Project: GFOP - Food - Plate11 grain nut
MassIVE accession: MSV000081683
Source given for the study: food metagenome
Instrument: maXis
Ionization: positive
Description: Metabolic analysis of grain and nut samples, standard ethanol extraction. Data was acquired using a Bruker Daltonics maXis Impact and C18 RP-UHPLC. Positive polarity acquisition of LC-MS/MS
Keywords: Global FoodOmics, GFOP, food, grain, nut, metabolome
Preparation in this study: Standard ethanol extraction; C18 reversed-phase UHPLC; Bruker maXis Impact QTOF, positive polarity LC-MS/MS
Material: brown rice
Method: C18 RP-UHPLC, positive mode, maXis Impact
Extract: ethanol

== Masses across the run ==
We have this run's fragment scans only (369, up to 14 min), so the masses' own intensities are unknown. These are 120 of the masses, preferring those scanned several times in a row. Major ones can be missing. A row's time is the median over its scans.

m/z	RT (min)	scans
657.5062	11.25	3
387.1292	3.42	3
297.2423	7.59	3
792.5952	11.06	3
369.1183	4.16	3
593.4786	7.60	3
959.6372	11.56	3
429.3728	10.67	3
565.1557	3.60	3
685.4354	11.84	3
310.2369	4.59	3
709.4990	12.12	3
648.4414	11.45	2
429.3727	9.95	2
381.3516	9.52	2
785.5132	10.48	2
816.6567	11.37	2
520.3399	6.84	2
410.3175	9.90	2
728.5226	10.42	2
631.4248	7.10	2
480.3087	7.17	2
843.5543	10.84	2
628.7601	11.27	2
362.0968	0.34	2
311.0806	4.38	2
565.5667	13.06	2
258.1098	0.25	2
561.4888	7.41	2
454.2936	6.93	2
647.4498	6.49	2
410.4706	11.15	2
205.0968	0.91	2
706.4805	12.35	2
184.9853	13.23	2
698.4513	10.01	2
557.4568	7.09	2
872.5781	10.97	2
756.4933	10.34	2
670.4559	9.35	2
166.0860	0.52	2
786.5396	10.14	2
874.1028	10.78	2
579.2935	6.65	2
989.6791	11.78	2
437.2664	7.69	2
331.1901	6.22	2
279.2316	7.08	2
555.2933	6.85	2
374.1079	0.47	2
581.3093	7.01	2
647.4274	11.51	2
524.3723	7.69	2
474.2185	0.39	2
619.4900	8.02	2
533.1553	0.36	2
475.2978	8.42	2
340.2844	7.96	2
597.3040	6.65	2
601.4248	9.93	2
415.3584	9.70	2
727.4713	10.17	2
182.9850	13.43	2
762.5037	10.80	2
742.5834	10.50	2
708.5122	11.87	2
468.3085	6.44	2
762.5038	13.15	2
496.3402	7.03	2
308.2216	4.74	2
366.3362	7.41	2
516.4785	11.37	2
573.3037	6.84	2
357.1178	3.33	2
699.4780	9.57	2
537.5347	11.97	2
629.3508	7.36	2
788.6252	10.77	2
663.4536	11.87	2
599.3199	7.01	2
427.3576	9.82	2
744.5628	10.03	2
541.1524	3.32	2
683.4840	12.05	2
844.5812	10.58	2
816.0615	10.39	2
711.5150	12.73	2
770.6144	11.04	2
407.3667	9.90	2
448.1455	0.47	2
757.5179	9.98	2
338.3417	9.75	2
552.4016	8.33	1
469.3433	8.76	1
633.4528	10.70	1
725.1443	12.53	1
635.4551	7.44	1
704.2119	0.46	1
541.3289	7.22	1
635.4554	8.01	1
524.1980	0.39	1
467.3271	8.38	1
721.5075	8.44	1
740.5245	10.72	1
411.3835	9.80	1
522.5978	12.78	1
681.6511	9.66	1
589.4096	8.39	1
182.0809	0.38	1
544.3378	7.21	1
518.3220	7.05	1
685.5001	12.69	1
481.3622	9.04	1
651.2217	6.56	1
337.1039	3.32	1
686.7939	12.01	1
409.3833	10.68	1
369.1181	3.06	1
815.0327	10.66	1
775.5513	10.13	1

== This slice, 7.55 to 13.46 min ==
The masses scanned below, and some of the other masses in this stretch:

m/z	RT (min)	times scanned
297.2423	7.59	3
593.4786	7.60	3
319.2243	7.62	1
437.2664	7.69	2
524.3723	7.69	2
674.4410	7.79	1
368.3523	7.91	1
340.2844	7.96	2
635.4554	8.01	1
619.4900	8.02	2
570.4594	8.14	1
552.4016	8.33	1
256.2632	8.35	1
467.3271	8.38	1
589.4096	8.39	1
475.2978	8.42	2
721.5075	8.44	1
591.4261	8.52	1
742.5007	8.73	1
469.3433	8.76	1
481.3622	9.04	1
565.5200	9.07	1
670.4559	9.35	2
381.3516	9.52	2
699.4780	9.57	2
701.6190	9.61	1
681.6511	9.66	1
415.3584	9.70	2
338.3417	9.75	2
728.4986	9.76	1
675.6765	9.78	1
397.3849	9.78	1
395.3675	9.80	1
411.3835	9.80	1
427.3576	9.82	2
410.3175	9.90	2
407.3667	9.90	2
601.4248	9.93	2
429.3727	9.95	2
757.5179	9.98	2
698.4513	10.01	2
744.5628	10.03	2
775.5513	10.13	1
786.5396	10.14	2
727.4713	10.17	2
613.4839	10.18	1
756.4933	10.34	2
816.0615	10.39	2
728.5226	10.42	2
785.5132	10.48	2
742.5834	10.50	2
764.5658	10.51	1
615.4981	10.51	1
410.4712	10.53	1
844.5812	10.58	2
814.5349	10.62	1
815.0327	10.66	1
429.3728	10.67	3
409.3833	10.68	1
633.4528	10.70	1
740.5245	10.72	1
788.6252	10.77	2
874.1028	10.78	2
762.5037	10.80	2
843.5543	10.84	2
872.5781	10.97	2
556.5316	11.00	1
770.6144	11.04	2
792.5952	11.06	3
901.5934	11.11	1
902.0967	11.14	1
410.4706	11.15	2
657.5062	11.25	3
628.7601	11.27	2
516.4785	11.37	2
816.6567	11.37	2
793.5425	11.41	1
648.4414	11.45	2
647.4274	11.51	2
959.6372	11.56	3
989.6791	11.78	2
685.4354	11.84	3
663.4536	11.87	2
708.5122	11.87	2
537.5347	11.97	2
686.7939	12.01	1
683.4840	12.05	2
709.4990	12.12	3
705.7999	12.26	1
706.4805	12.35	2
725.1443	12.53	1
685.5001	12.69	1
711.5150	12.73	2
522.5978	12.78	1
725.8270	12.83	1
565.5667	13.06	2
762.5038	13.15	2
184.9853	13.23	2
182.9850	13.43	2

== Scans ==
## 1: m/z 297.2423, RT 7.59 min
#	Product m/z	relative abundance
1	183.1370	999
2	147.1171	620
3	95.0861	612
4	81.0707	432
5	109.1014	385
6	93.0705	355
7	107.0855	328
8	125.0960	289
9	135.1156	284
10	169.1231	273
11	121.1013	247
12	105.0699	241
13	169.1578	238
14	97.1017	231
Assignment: Tentative composition C18H33O3+. May be an in-source fragment.
Fragment ions: 81.0707 C6H9+; 93.0705 C7H9+; 95.0861 C7H11+; 97.1017 C7H13+; 105.0699 C8H9+; 107.0855 C8H11+; 109.1014 C8H13+; 121.1013 C9H13+; 125.0960 C8H13O+; 147.1171 C11H15+; 169.1231 C10H17O2+

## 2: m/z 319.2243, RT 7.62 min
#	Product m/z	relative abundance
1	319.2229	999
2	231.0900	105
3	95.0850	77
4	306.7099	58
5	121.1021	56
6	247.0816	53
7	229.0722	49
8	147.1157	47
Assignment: The ion is C18H32NaO3+. This ion alone may not settle the call.

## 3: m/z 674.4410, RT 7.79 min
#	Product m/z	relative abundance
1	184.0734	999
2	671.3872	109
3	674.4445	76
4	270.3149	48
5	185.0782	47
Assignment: Tentative composition C35H65NO9P+.
Fragment ions: 184.0734 C5H15NO4P+; 270.3149 C18H40N+; 674.4445 C35H65NO9P+ precursor

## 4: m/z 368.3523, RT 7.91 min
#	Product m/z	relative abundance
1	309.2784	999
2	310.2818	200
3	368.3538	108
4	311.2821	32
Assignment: A weak lead: FA 18:1 ester of choline, C23H46NO2, [M]+.
Fragment ions: 309.2784 C20H37O2+; 368.3538 C23H46NO2+ precursor

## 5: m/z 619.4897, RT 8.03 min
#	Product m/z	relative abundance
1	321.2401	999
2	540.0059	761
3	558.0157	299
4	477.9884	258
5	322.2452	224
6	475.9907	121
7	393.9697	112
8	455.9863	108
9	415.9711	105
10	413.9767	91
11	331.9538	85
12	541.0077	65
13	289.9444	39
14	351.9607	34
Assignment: The ion is C36H68NaO6+. Some main peaks are unassigned, so the spectrum may be mixed.

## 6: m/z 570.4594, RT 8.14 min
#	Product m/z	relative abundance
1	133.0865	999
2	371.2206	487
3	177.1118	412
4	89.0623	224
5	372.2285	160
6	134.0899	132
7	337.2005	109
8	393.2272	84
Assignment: Ion C29H64NO9+, likely [M+NH4]+ of C29H60O9; structure open. Likely class: Organooxygen compounds. This scan alone may not settle the call.
Fragment ions: 133.0865 C6H13O3+; 177.1118 C8H17O4+
Structure candidates for C29H60O9 [M+NH4]+, most likely first: CCCCCCCCCCCC(C)OCCOCCOCCOCCOCCOCCOCCOCCO, p=0.22; CCCCCCCCCCCCCOCCOCCOCCOCCOCCOCCOCCOCCO, p=0.15; something else, p=0.63

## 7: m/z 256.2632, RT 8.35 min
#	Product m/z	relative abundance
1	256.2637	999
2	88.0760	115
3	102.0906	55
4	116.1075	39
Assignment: Likely Palmitamide, CCCCCCCCCCCCCCCC(N)=O or a close isomer (C16H33NO, [M+H]+). Likely class: Fatty Acyls.
Fragment ions: 88.0760 C4H10NO+; 102.0906 C5H12NO+; 116.1075 C6H14NO+; 256.2637 C16H34NO+ precursor

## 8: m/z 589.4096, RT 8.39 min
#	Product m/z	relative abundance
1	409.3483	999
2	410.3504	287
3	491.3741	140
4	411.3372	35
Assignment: Tentative composition C35H57O7+.
Fragment ions: 409.3483 C29H45O+; 491.3741 C30H51O5+

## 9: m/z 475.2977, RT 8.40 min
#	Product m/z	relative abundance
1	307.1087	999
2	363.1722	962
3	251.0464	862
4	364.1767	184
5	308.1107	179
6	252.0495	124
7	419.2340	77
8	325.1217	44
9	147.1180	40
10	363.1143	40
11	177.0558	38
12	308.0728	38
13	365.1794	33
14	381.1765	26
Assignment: Ion C28H44O4P+, likely [M+H]+ of C28H43O4P; structure open. Likely class: Organic phosphoric acids and derivatives.
Fragment ions: 147.1180 C11H15+; 251.0464 C12H12O4P+; 307.1087 C16H20O4P+; 363.1722 C20H28O4P+; 419.2340 C24H36O4P+

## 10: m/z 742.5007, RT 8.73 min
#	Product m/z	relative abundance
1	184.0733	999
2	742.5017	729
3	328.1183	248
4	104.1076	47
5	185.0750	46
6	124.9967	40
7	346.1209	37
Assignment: Tentative composition C40H73NO9P+. Likely class: Glycerophospholipids. This scan alone may not settle the call.
Fragment ions: 104.1076 C5H14NO+; 184.0733 C5H15NO4P+; 742.5017 C40H73NO9P+ precursor
Structure candidates for C40H72NO9P [M+H]+, most likely first: CCCCC=CCCCCCCCC(=O)OCC(COP(=O)(O)OCCNC(=O)CCCCCCCC=CCC=CCCCCC)OC(=O)CC, p=0.05; CCCCC=CCCCCCCCC(=O)OC(COC(=O)CC)COP(=O)(O)OCCNC(=O)CCCCCCCC=CCC=CCCCCC, p=0.05; something else, p=0.90

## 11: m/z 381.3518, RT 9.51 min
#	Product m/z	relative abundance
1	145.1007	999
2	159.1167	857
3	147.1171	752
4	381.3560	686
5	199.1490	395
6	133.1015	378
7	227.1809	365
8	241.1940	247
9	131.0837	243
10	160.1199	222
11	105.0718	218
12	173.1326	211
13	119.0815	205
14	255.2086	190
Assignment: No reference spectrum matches. Ranked ion formulas (unconfirmed): C28H45+ 0.76. Under C28H45+: assigned product ions: 241.1940 C18H25+, 227.1809 C17H23+, 199.1490 C15H19+, 173.1326 C13H17+, 159.1167 C12H15+, 147.1171 C11H15+, 145.1007 C11H13+, 133.1015 C10H13+.

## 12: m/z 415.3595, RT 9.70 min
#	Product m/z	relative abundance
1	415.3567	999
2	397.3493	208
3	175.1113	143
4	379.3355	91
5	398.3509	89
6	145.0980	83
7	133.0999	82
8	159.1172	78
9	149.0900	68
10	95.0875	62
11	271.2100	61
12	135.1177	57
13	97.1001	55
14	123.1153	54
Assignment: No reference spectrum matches. Ranked ion formulas (unconfirmed): C28H47O2+ 0.67. Under C28H47O2+: assigned product ions: 397.3493 C28H45O+, 379.3355 C28H43+, 175.1113 C12H15O+, 159.1172 C12H15+, 135.1177 C10H15+. Mass differences fit H2O to 397.3493.

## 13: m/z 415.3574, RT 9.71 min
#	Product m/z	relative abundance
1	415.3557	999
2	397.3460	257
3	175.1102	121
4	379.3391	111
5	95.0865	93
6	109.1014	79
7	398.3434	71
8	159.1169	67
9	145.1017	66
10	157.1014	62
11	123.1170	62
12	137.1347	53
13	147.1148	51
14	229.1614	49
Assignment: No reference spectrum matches. No formula scored well. Mass differences fit H2O to 397.3460. Low-mass fragments fit 159.1169 C12H15+, 157.1014 C12H13+, 145.1017 C11H13+, 123.1170 C9H15+, 109.1014 C8H13+, 95.0865 C7H11+.

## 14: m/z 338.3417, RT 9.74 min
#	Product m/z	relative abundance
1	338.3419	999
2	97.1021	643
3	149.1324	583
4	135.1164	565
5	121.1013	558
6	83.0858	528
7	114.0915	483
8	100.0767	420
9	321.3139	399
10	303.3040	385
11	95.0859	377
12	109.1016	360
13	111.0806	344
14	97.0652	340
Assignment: C22H43NO, seen as [M+H]+: FA 22:1 amide. (fatty acid amide).
Fragment ions: 83.0858 C6H11+; 95.0859 C7H11+; 97.0652 C6H9O+; 97.1021 C7H13+; 100.0767 C5H10NO+; 109.1016 C8H13+; 111.0806 C7H11O+; 114.0915 C6H12NO+; 121.1013 C9H13+; 135.1164 C10H15+; 149.1324 C11H17+; 303.3040 C22H39+; 321.3139 C22H41O+; 338.3419 C22H44NO+ precursor

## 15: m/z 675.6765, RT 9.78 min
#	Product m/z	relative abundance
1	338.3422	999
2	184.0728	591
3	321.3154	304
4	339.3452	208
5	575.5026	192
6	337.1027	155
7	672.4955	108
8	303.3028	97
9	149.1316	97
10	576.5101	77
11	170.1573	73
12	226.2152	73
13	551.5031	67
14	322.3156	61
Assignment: Elutes with scan 14, and the two masses fit one molecule, C22H43NO, as [M+H]+ there and [2M+H]+ here. Going by this scan only: Possibly a dimer of the ion at 338.3422. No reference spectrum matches. No formula scored well.

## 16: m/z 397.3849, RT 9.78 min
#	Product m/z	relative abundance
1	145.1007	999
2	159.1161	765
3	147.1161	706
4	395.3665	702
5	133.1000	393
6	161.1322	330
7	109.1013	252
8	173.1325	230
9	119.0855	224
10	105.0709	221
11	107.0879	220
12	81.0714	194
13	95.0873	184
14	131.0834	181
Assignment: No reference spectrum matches. Ranked ion formulas (unconfirmed): C29H49+ 0.47. Low-mass fragments fit 173.1325 C13H17+, 161.1322 C12H17+, 145.1007 C11H13+, 119.0855 C9H11+, 109.1013 C8H13+, 105.0709 C8H9+.

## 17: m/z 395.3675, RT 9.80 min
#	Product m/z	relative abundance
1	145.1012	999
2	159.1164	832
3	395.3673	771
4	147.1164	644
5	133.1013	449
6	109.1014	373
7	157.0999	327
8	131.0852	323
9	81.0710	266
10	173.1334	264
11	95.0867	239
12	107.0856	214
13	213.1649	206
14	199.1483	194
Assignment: Tentative composition C29H47+. Likely class: Steroids and steroid derivatives.
Fragment ions: 81.0710 C6H9+; 95.0867 C7H11+; 107.0856 C8H11+; 109.1014 C8H13+; 131.0852 C10H11+; 133.1013 C10H13+; 145.1012 C11H13+; 147.1164 C11H15+; 159.1164 C12H15+; 173.1334 C13H17+; 199.1483 C15H19+; 213.1649 C16H21+; 395.3673 C29H47+ precursor
Structure candidates, most likely first: Ikshusterol, CCC(CCC(C)C1CCC2C3C(O)C=C4CC(O)CCC4(C)C3CCC12C)C(C)C as [M+H-2H2O]+, p=0.19; Stigmast-4-ene-3,6-diol, CCC(CCC(C)C1CCC2C3CC(O)C4=CC(O)CCC4(C)C3CCC12C)C(C)C as [M+H-2H2O]+, p=0.04; CCC(CCC(C)C1CCC2C3C=CC4=CC=CCC4(C)C3CCC12C)C(C)C as [M+H]+, p=0.04; something else, p=0.73

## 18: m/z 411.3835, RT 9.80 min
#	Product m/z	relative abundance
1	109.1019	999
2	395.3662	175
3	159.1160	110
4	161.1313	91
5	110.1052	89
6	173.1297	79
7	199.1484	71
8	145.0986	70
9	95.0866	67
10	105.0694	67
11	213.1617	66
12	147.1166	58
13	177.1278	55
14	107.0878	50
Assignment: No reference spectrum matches. Ranked ion formulas (unconfirmed): C26H51O3+ 0.59. Top candidate: [M+H]+ of C26H50O3. Under C26H51O3+: fragments: 177.1278 C12H17O+, 147.1166 C11H15+, 109.1019 C8H13+, 105.0694 C8H9+, 95.0866 C7H11+.

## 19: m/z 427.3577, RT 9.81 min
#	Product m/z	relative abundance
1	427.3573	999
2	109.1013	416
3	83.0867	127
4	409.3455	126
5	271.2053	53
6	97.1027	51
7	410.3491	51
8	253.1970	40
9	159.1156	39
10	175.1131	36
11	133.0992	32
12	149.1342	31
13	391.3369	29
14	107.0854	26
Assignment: Ion C29H47O2+, likely [M+H]+ of C29H46O2; structure open.
Fragment ions: 83.0867 C6H11+; 107.0854 C8H11+; 109.1013 C8H13+; 175.1131 C12H15O+; 253.1970 C19H25+; 271.2053 C19H27O+; 391.3369 C29H43+; 409.3455 C29H45O+; 427.3573 C29H47O2+ precursor

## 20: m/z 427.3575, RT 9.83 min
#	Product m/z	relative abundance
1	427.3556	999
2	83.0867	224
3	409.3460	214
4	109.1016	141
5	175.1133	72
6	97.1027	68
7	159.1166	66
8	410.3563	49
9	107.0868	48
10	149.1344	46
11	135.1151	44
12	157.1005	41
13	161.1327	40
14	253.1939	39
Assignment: Ion C29H47O2+, likely [M+H]+ of C29H46O2; structure open.
Fragment ions: 83.0867 C6H11+; 107.0868 C8H11+; 109.1016 C8H13+; 157.1005 C12H13+; 159.1166 C12H15+; 161.1327 C12H17+; 175.1133 C12H15O+; 409.3460 C29H45O+; 410.3563 C29H46O+•; 427.3556 C29H47O2+ precursor

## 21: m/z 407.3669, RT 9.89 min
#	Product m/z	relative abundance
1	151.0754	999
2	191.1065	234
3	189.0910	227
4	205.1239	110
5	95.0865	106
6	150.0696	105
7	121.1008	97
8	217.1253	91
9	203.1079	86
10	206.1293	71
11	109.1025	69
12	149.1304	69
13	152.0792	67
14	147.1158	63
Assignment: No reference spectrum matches. No formula scored well. Low-mass fragments fit 121.1008 C9H13+, 95.0865 C7H11+.

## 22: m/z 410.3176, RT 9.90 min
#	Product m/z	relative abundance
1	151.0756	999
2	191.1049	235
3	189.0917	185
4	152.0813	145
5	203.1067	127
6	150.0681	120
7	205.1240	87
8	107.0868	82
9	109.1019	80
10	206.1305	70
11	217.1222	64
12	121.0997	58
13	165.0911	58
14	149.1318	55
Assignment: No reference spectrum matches. No formula scored well. Low-mass fragments fit 109.1019 C8H13+.

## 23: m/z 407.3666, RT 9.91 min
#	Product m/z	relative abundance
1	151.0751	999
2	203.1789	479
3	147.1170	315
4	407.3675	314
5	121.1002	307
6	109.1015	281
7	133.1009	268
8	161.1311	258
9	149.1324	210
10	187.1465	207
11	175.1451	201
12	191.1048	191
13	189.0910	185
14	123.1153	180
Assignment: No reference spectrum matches. No formula scored well. Low-mass fragments fit 149.1324 C11H17+, 147.1170 C11H15+, 133.1009 C10H13+, 109.1015 C8H13+.

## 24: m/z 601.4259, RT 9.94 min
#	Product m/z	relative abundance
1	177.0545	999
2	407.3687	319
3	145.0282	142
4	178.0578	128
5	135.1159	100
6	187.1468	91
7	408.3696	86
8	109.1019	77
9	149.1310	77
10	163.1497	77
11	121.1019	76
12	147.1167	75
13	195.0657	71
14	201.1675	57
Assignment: The ion is C40H57O4+. This scan alone may not settle the call.
Fragment ions: 109.1019 C8H13+; 121.1019 C9H13+; 145.0282 C9H5O2+; 147.1167 C11H15+; 177.0545 C10H9O3+; 195.0657 C10H11O4+; 407.3687 C30H47+

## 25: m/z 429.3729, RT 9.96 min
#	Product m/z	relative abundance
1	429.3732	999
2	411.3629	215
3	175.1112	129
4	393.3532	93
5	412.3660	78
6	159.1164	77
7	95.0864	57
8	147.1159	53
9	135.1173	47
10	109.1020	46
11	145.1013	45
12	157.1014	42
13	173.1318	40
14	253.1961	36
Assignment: Tentatively CCC(CCC(C)C1CCC2C3C(=O)C=C4CC(O)CCC4(C)C3CCC12C)C(C)C or a related isomer (C29H48O2, [M+H]+). Likely class: Steroids and steroid derivatives.
Fragment ions: 95.0864 C7H11+; 109.1020 C8H13+; 135.1173 C10H15+; 145.1013 C11H13+; 157.1014 C12H13+; 159.1164 C12H15+; 173.1318 C13H17+; 175.1112 C12H15O+; 393.3532 C29H45+; 411.3629 C29H47O+; 429.3732 C29H49O2+ precursor
Structure candidates for C29H48O2 [M+H]+, most likely first: CCC(CCC(C)C1CCC2C3C(=O)C=C4CC(O)CCC4(C)C3CCC12C)C(C)C, p=0.35; CCC(CCC(C)C1CCC2C3C(C=O)=C4CC(O)CCC4(C)C3CCC12C)C(C)C, p=0.07; Stigmastane-3,6-dione, CCC(CCC(C)C1CCC2C3CC(=O)C4CC(=O)CCC4(C)C3CCC12C)C(C)C, p=0.05; something else, p=0.53

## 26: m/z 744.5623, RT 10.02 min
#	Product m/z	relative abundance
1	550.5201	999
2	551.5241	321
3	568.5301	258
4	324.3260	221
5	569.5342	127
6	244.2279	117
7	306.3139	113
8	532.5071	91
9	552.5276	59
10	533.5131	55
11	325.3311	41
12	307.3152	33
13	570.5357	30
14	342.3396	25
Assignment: Ion C41H78NO10+, likely [M+H]+ of C41H77NO10; structure open. Likely class: Sphingolipids.
Fragment ions: 244.2279 C14H30NO2+; 324.3260 C21H42NO+; 532.5071 C35H66NO2+; 550.5201 C35H68NO3+; 568.5301 C35H70NO4+

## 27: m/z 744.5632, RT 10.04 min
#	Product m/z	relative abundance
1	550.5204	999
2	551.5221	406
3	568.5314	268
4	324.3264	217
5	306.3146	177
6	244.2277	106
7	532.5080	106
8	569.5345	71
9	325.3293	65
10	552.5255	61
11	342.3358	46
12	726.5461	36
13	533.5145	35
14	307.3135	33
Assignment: Ion C41H78NO10+, likely [M+H]+ of C41H77NO10; structure open. Likely class: Sphingolipids.
Fragment ions: 244.2277 C14H30NO2+; 306.3146 C21H40N+; 324.3264 C21H42NO+; 342.3358 C21H44NO2+; 532.5080 C35H66NO2+; 550.5204 C35H68NO3+; 568.5314 C35H70NO4+
Structure candidates for C41H77NO10 [M+H]+, most likely first: CCCCCCCCCCCCC(O)C(=O)NC(COC1OC(C(=O)O)C(O)C(O)C1O)C(O)CCCCCCCCCC1CC1CCCCCC, p=0.49; something else, p=0.51

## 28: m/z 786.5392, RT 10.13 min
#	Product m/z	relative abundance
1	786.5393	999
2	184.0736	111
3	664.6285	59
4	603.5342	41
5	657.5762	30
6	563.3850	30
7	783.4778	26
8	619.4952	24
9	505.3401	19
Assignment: Tentative composition C46H77NO7P+. This scan alone may not settle the call.
Fragment ions: 184.0736 C5H15NO4P+; 563.3850 C33H56O5P+; 603.5342 C39H71O4+; 786.5393 C46H77NO7P+ precursor
Structure candidates for C46H76NO7P [M+H]+, most likely first: C[N+](C)(C)CCOP(=O)([O-])OCC(COC(=O)CCCCCC1CCC2C(C1)C1C3CCC3C21)OCCCCCCCCC1CCC2C(C1)C1C3C=CC3C21 (in silico), p=0.05; C[N+](C)(C)CCOP(=O)([O-])OCC(COC(=O)CCCCCC1CC2C1C1C3C4CCC4C3C21)OCCCCCCCCC1CCC2C(C1)C1C3CCC3C21, p=0.05; something else, p=0.90

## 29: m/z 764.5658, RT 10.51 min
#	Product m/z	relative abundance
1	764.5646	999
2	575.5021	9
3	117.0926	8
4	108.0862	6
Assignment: The ion is C42H79NNaO9+. This ion alone may not settle the call.

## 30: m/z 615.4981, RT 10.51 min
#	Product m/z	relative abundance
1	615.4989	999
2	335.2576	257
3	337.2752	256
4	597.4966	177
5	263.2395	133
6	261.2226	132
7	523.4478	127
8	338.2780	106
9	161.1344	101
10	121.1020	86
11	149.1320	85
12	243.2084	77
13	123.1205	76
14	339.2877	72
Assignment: Ion C39H67O5+, likely [M+H]+ of C39H66O5; structure open.

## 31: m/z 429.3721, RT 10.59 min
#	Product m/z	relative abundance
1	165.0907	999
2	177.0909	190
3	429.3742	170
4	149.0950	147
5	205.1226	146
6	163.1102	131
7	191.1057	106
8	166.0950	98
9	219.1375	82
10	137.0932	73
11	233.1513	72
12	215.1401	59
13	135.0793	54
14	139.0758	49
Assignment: The ion is C29H49O2+. Likely class: Prenol lipids. This scan alone may not settle the call.
Fragment ions: 139.0758 C8H11O2+; 165.0907 C10H13O2+; 177.0909 C11H13O2+; 205.1226 C13H17O2+; 219.1375 C14H19O2+; 429.3742 C29H49O2+ precursor

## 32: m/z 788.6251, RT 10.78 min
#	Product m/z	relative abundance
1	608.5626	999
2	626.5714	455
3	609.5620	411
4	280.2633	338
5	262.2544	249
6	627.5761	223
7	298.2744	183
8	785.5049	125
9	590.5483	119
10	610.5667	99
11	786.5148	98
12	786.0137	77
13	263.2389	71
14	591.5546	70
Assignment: A weak lead: HexCer 38:1;O4, C44H85NO10, [M+H]+.
Fragment ions: 262.2544 C18H32N+; 263.2389 C18H31O+; 280.2633 C18H34NO+; 298.2744 C18H36NO2+; 590.5483 C38H72NO3+; 591.5546 C42H71O+; 608.5626 C38H74NO4+; 609.5620 C42H73O2+; 626.5714 C38H76NO5+

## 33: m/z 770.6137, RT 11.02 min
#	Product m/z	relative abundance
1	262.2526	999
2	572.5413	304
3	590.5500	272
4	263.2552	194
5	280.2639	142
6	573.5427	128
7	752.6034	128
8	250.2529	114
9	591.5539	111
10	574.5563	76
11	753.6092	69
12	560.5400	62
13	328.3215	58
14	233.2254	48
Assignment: [M+H]+ of HexCer 38:2;O3, C44H83NO9.
Fragment ions: 233.2254 C17H29+; 250.2529 C17H32N+; 262.2526 C18H32N+; 280.2639 C18H34NO+; 328.3215 C20H42NO2+; 560.5400 C37H70NO2+; 572.5413 C38H70NO2+; 574.5563 C38H72NO2+; 590.5500 C38H72NO3+; 752.6034 C44H82NO8+

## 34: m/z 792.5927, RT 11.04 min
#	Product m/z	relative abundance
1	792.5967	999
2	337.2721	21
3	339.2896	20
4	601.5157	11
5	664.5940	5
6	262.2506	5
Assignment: Appears at about the same time as scan 33, and the two masses fit one molecule, C44H83NO9, as [M+H]+ there and [M+Na]+ here. Probably HexCer 38:2;O3, C44H83NO9, as [M+Na]+. This ion alone may not settle the call.
Fragment ions: 262.2506 C16H33NNa+; 337.2721 C19H38NaO3+; 601.5157 C37H70NaO4+; 792.5967 C44H83NNaO9+ precursor

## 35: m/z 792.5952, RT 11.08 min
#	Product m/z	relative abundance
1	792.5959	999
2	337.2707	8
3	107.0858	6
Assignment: Elutes with scan 33, and the two masses fit one molecule, C44H83NO9, as [M+H]+ there and [M+Na]+ here. From this scan alone: Tentative composition C46H83NO7P+. This scan alone may not settle the call.

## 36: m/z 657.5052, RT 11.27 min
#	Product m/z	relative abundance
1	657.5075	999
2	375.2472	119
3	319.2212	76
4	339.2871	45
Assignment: The ion is C39H70NaO6+. This scan alone may not settle the call.

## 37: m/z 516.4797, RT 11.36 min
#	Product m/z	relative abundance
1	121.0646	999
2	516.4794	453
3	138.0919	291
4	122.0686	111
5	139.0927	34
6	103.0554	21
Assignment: Tentatively N-[2-(4-hydroxyphenyl)ethyl]hexacosanamide, CCCCCCCCCCCCCCCCCCCCCCCCCC(=O)NCCc1ccc(O)cc1 or a related isomer (C34H61NO2, [M+H]+). Likely class: Phenols.
Fragment ions: 121.0646 C8H9O+; 138.0919 C8H12NO+; 516.4794 C34H62NO2+ precursor

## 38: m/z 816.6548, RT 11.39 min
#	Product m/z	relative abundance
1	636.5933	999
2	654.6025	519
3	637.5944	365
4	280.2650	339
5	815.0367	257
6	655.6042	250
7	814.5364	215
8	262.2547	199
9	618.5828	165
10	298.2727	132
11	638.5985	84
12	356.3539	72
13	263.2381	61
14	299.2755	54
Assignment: A weak lead: HexCer 40:1;O4, C46H89NO10, [M+H]+.
Fragment ions: 262.2547 C18H32N+; 263.2381 C18H31O+; 280.2650 C18H34NO+; 356.3539 C22H46NO2+; 618.5828 C40H76NO3+; 636.5933 C40H78NO4+; 654.6025 C40H80NO5+

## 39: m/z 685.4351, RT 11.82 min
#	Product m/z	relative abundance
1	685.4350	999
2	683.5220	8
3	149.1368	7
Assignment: The ion is C42H63NaO4P+. This ion alone may not settle the call.

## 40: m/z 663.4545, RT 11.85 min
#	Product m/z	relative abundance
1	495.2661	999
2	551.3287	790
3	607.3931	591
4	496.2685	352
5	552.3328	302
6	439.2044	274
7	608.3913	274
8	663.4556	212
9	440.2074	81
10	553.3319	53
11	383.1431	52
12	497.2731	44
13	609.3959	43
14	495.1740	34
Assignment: Putatively Tris(2,4-di-tert-butylphenyl)phosphate (C42H63O4P, [M+H]+): CC(C)(C)c1ccc(OP(=O)(Oc2ccc(C(C)(C)C)cc2C(C)(C)C)Oc2ccc(C(C)(C)C)cc2C(C)(C)C)c(C(C)(C)C)c1. (Organic acids and derivatives / Organic phosphoric acids and derivatives).
Fragment ions: 383.1431 C22H24O4P+; 439.2044 C26H32O4P+; 495.2661 C30H40O4P+; 551.3287 C34H48O4P+; 607.3931 C38H56O4P+; 663.4556 C42H64O4P+ precursor

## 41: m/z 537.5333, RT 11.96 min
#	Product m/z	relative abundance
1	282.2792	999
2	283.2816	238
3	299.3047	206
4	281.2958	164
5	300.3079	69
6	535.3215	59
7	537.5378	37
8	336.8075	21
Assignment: Tentatively N-[2-(hexadecanoylamino)ethyl]hexadecanamide, CCCCCCCCCCCCCCCC(=O)NCCNC(=O)CCCCCCCCCCCCCCC or a related isomer (C34H68N2O2, [M+H]+). Likely class: Fatty Acyls.
Fragment ions: 281.2958 C18H37N2+; 282.2792 C18H36NO+; 299.3047 C18H39N2O+; 537.5378 C34H69N2O2+ precursor

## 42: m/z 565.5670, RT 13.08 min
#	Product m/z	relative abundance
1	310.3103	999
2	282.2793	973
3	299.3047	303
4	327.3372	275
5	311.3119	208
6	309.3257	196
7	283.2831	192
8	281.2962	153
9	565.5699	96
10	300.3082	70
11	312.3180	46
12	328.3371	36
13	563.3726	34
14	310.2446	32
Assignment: Likely N-[2-(hexadecanoylamino)ethyl]octadecanamide, CCCCCCCCCCCCCCCCCC(=O)NCCNC(=O)CCCCCCCCCCCCCCC or a close isomer (C36H72N2O2, [M+H]+). Likely class: Fatty Acyls.
Fragment ions: 281.2962 C18H37N2+; 282.2793 C18H36NO+; 299.3047 C18H39N2O+; 309.3257 C20H41N2+; 310.3103 C20H40NO+; 327.3372 C20H43N2O+; 565.5699 C36H73N2O2+ precursor

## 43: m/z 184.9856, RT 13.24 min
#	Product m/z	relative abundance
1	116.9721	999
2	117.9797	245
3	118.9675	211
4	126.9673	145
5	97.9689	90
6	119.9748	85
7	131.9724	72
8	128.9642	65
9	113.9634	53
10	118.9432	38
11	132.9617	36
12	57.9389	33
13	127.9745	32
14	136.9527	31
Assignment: Reads as inorganic or metal-containing ion.

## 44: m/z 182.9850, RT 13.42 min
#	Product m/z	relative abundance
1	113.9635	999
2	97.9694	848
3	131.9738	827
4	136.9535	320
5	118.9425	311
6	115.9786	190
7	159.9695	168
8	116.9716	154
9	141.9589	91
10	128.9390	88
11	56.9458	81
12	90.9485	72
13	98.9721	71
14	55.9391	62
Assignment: Reads as inorganic or metal-containing ion.

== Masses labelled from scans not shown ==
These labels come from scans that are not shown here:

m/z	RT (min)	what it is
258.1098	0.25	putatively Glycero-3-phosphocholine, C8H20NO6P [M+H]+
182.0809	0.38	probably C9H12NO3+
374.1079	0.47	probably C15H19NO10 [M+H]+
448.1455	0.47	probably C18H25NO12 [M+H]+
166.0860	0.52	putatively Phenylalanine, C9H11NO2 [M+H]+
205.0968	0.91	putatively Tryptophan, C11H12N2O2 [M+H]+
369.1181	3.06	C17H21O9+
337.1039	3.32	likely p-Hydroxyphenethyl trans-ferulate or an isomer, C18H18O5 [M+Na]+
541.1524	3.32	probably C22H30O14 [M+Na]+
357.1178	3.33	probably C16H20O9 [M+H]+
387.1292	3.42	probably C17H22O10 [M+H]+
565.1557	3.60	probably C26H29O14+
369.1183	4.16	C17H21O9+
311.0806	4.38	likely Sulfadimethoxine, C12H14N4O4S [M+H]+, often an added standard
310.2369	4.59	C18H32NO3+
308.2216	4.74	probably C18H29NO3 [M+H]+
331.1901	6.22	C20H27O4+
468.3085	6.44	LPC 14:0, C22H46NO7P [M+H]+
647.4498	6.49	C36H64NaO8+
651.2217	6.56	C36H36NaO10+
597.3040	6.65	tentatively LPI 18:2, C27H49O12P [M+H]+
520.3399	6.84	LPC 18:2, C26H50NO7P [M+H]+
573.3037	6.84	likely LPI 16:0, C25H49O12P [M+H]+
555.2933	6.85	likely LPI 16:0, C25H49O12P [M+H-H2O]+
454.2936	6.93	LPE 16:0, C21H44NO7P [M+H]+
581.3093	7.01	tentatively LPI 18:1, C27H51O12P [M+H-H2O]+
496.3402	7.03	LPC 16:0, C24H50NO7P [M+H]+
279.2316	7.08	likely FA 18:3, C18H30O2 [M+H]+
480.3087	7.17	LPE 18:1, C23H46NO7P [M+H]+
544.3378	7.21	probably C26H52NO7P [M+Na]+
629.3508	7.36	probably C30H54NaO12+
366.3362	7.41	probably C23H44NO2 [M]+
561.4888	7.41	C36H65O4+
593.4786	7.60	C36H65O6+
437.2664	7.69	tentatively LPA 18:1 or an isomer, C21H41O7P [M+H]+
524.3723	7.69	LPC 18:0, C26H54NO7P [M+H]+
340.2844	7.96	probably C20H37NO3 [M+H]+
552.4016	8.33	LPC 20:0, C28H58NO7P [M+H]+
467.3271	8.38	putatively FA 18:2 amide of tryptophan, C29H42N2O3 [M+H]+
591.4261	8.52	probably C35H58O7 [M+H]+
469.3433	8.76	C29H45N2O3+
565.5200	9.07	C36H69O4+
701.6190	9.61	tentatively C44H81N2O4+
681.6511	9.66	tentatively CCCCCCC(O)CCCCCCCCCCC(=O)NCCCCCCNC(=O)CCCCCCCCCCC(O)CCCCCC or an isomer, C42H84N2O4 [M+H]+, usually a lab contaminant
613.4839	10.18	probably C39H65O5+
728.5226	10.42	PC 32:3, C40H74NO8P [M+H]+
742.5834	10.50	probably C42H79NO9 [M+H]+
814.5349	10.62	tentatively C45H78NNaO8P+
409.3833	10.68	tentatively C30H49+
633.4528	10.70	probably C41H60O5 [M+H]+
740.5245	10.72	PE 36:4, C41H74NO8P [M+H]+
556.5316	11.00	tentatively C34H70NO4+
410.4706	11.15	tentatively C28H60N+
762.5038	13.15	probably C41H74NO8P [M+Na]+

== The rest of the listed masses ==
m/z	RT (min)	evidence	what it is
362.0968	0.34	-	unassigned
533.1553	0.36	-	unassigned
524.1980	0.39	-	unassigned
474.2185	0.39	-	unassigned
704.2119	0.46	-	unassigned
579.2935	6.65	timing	probably [M+H-H2O]+ of the molecule that gives 597.3040 (tentatively LPI 18:2)
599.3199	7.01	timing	probably [M+H]+ of the molecule that gives 581.3093 (tentatively LPI 18:1)
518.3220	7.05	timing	probably [M+Na]+ of the molecule that gives 496.3402 (LPC 16:0)
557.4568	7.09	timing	probably [2M+H]+ of the molecule that gives 279.2316 (likely FA 18:3)
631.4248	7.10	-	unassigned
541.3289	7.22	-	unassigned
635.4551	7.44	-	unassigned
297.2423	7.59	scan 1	tentatively C18H33O3+
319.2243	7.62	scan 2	probably C18H32NaO3+
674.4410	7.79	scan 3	tentatively C35H65NO9P+
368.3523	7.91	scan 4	tentatively FA 18:1 ester of choline, C23H46NO2 [M]+
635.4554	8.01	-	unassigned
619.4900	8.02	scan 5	probably C36H68NaO6+ (the spectrum may be mixed)
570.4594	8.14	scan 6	probably C29H60O9 [M+NH4]+
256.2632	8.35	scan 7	likely Palmitamide or an isomer, C16H33NO [M+H]+, usually a lab contaminant
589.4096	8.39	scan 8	tentatively C35H57O7+
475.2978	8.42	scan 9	probably C28H43O4P [M+H]+
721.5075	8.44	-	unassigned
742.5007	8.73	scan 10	tentatively C40H73NO9P+
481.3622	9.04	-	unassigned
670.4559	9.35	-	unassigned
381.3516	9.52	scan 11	unassigned
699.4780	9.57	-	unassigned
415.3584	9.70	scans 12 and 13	unassigned
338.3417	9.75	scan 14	putatively FA 22:1 amide, C22H43NO [M+H]+, usually a lab contaminant
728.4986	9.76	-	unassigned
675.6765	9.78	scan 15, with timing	probably [2M+H]+ of the molecule that gives 338.3417 (putatively FA 22:1 amide), usually a lab contaminant
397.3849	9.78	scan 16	unassigned
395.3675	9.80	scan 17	tentatively C29H47+
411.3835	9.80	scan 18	unassigned
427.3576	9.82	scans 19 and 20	probably C29H46O2 [M+H]+
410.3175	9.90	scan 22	unassigned
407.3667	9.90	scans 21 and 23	unassigned
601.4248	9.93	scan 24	probably C40H57O4+
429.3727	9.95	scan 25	tentatively CCC(CCC(C)C1CCC2C3C(=O)C=C4CC(O)CCC4(C)C3CCC12C)C(C)C or an isomer, C29H48O2 [M+H]+
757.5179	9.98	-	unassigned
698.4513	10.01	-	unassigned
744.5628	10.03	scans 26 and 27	probably C41H77NO10 [M+H]+
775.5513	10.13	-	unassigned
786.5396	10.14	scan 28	tentatively C46H77NO7P+
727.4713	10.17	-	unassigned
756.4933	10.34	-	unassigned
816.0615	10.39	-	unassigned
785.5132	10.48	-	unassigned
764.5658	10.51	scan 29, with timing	probably [M+Na]+ of the molecule that gives 742.5834 (C42H79NO9)
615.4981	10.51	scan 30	probably C39H66O5 [M+H]+
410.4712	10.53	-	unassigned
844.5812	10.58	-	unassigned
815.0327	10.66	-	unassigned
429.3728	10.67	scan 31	probably C29H49O2+
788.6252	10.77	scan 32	tentatively HexCer 38:1;O4, C44H85NO10 [M+H]+
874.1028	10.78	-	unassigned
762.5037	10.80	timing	probably [M+Na]+ of the molecule that gives 740.5245 (PE 36:4)
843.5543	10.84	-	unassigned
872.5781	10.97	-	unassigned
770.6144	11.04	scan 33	HexCer 38:2;O3, C44H83NO9 [M+H]+
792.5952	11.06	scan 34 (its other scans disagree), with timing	probably [M+Na]+ of the molecule that gives 770.6144 (HexCer 38:2;O3)
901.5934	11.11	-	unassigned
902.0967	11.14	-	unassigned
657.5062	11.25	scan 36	probably C39H70NaO6+
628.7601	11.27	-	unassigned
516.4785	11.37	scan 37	tentatively N-[2-(4-hydroxyphenyl)ethyl]hexacosanamide or an isomer, C34H61NO2 [M+H]+
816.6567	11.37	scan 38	tentatively HexCer 40:1;O4, C46H89NO10 [M+H]+
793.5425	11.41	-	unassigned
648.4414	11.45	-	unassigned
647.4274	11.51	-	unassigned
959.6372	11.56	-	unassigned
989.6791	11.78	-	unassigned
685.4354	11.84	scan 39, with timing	probably [M+Na]+ of the molecule that gives 663.4536 (putatively Tris(2,4-di-tert-butylphenyl)phosphate), usually a lab contaminant
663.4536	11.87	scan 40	putatively Tris(2,4-di-tert-butylphenyl)phosphate, C42H63O4P [M+H]+, usually a lab contaminant
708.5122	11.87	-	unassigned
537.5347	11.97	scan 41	tentatively N-[2-(hexadecanoylamino)ethyl]hexadecanamide or an isomer, C34H68N2O2 [M+H]+, usually a lab contaminant
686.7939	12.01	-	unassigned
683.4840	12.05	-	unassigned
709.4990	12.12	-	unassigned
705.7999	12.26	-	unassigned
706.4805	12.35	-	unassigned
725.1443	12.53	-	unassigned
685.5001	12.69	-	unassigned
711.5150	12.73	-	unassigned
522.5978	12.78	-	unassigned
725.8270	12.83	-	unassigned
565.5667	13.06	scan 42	likely N-[2-(hexadecanoylamino)ethyl]octadecanamide or an isomer, C36H72N2O2 [M+H]+, usually a lab contaminant
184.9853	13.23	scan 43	probably an inorganic or metal-containing ion
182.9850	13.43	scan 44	probably an inorganic or metal-containing ion

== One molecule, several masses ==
- At 6.65 min, 2 masses probably come from one molecule, tentatively LPI 18:2 (C27H49O12P): 597.3040 [M+H]+ and 579.2935 [M+H-H2O]+.
- At 7.01 min, 2 masses probably come from one molecule, tentatively LPI 18:1 (C27H51O12P): 581.3093 [M+H-H2O]+ and 599.3199 [M+H]+.
- At 7.03 min, 2 masses probably come from one molecule, LPC 16:0 (C24H50NO7P): 496.3402 [M+H]+ and 518.3220 [M+Na]+.
- At 7.08 min, 2 masses probably come from one molecule, likely FA 18:3 (C18H30O2): 279.2316 [M+H]+ and 557.4568 [2M+H]+.
- At 9.75 min, 2 masses probably come from one molecule, putatively FA 22:1 amide (C22H43NO), usually a lab contaminant: 338.3417 [M+H]+ and 675.6765 [2M+H]+.
- At 10.50 min, 2 masses probably come from one molecule, C42H79NO9: 742.5834 [M+H]+ and 764.5658 [M+Na]+.
- At 10.72 min, 2 masses probably come from one molecule, PE 36:4 (C41H74NO8P): 740.5245 [M+H]+ and 762.5037 [M+Na]+.
- At 11.04 min, 2 masses probably come from one molecule, HexCer 38:2;O3 (C44H83NO9): 770.6144 [M+H]+ and 792.5952 [M+Na]+.
- At 11.87 min, 2 masses probably come from one molecule, putatively Tris(2,4-di-tert-butylphenyl)phosphate (C42H63O4P), usually a lab contaminant: 663.4536 [M+H]+ and 685.4354 [M+Na]+.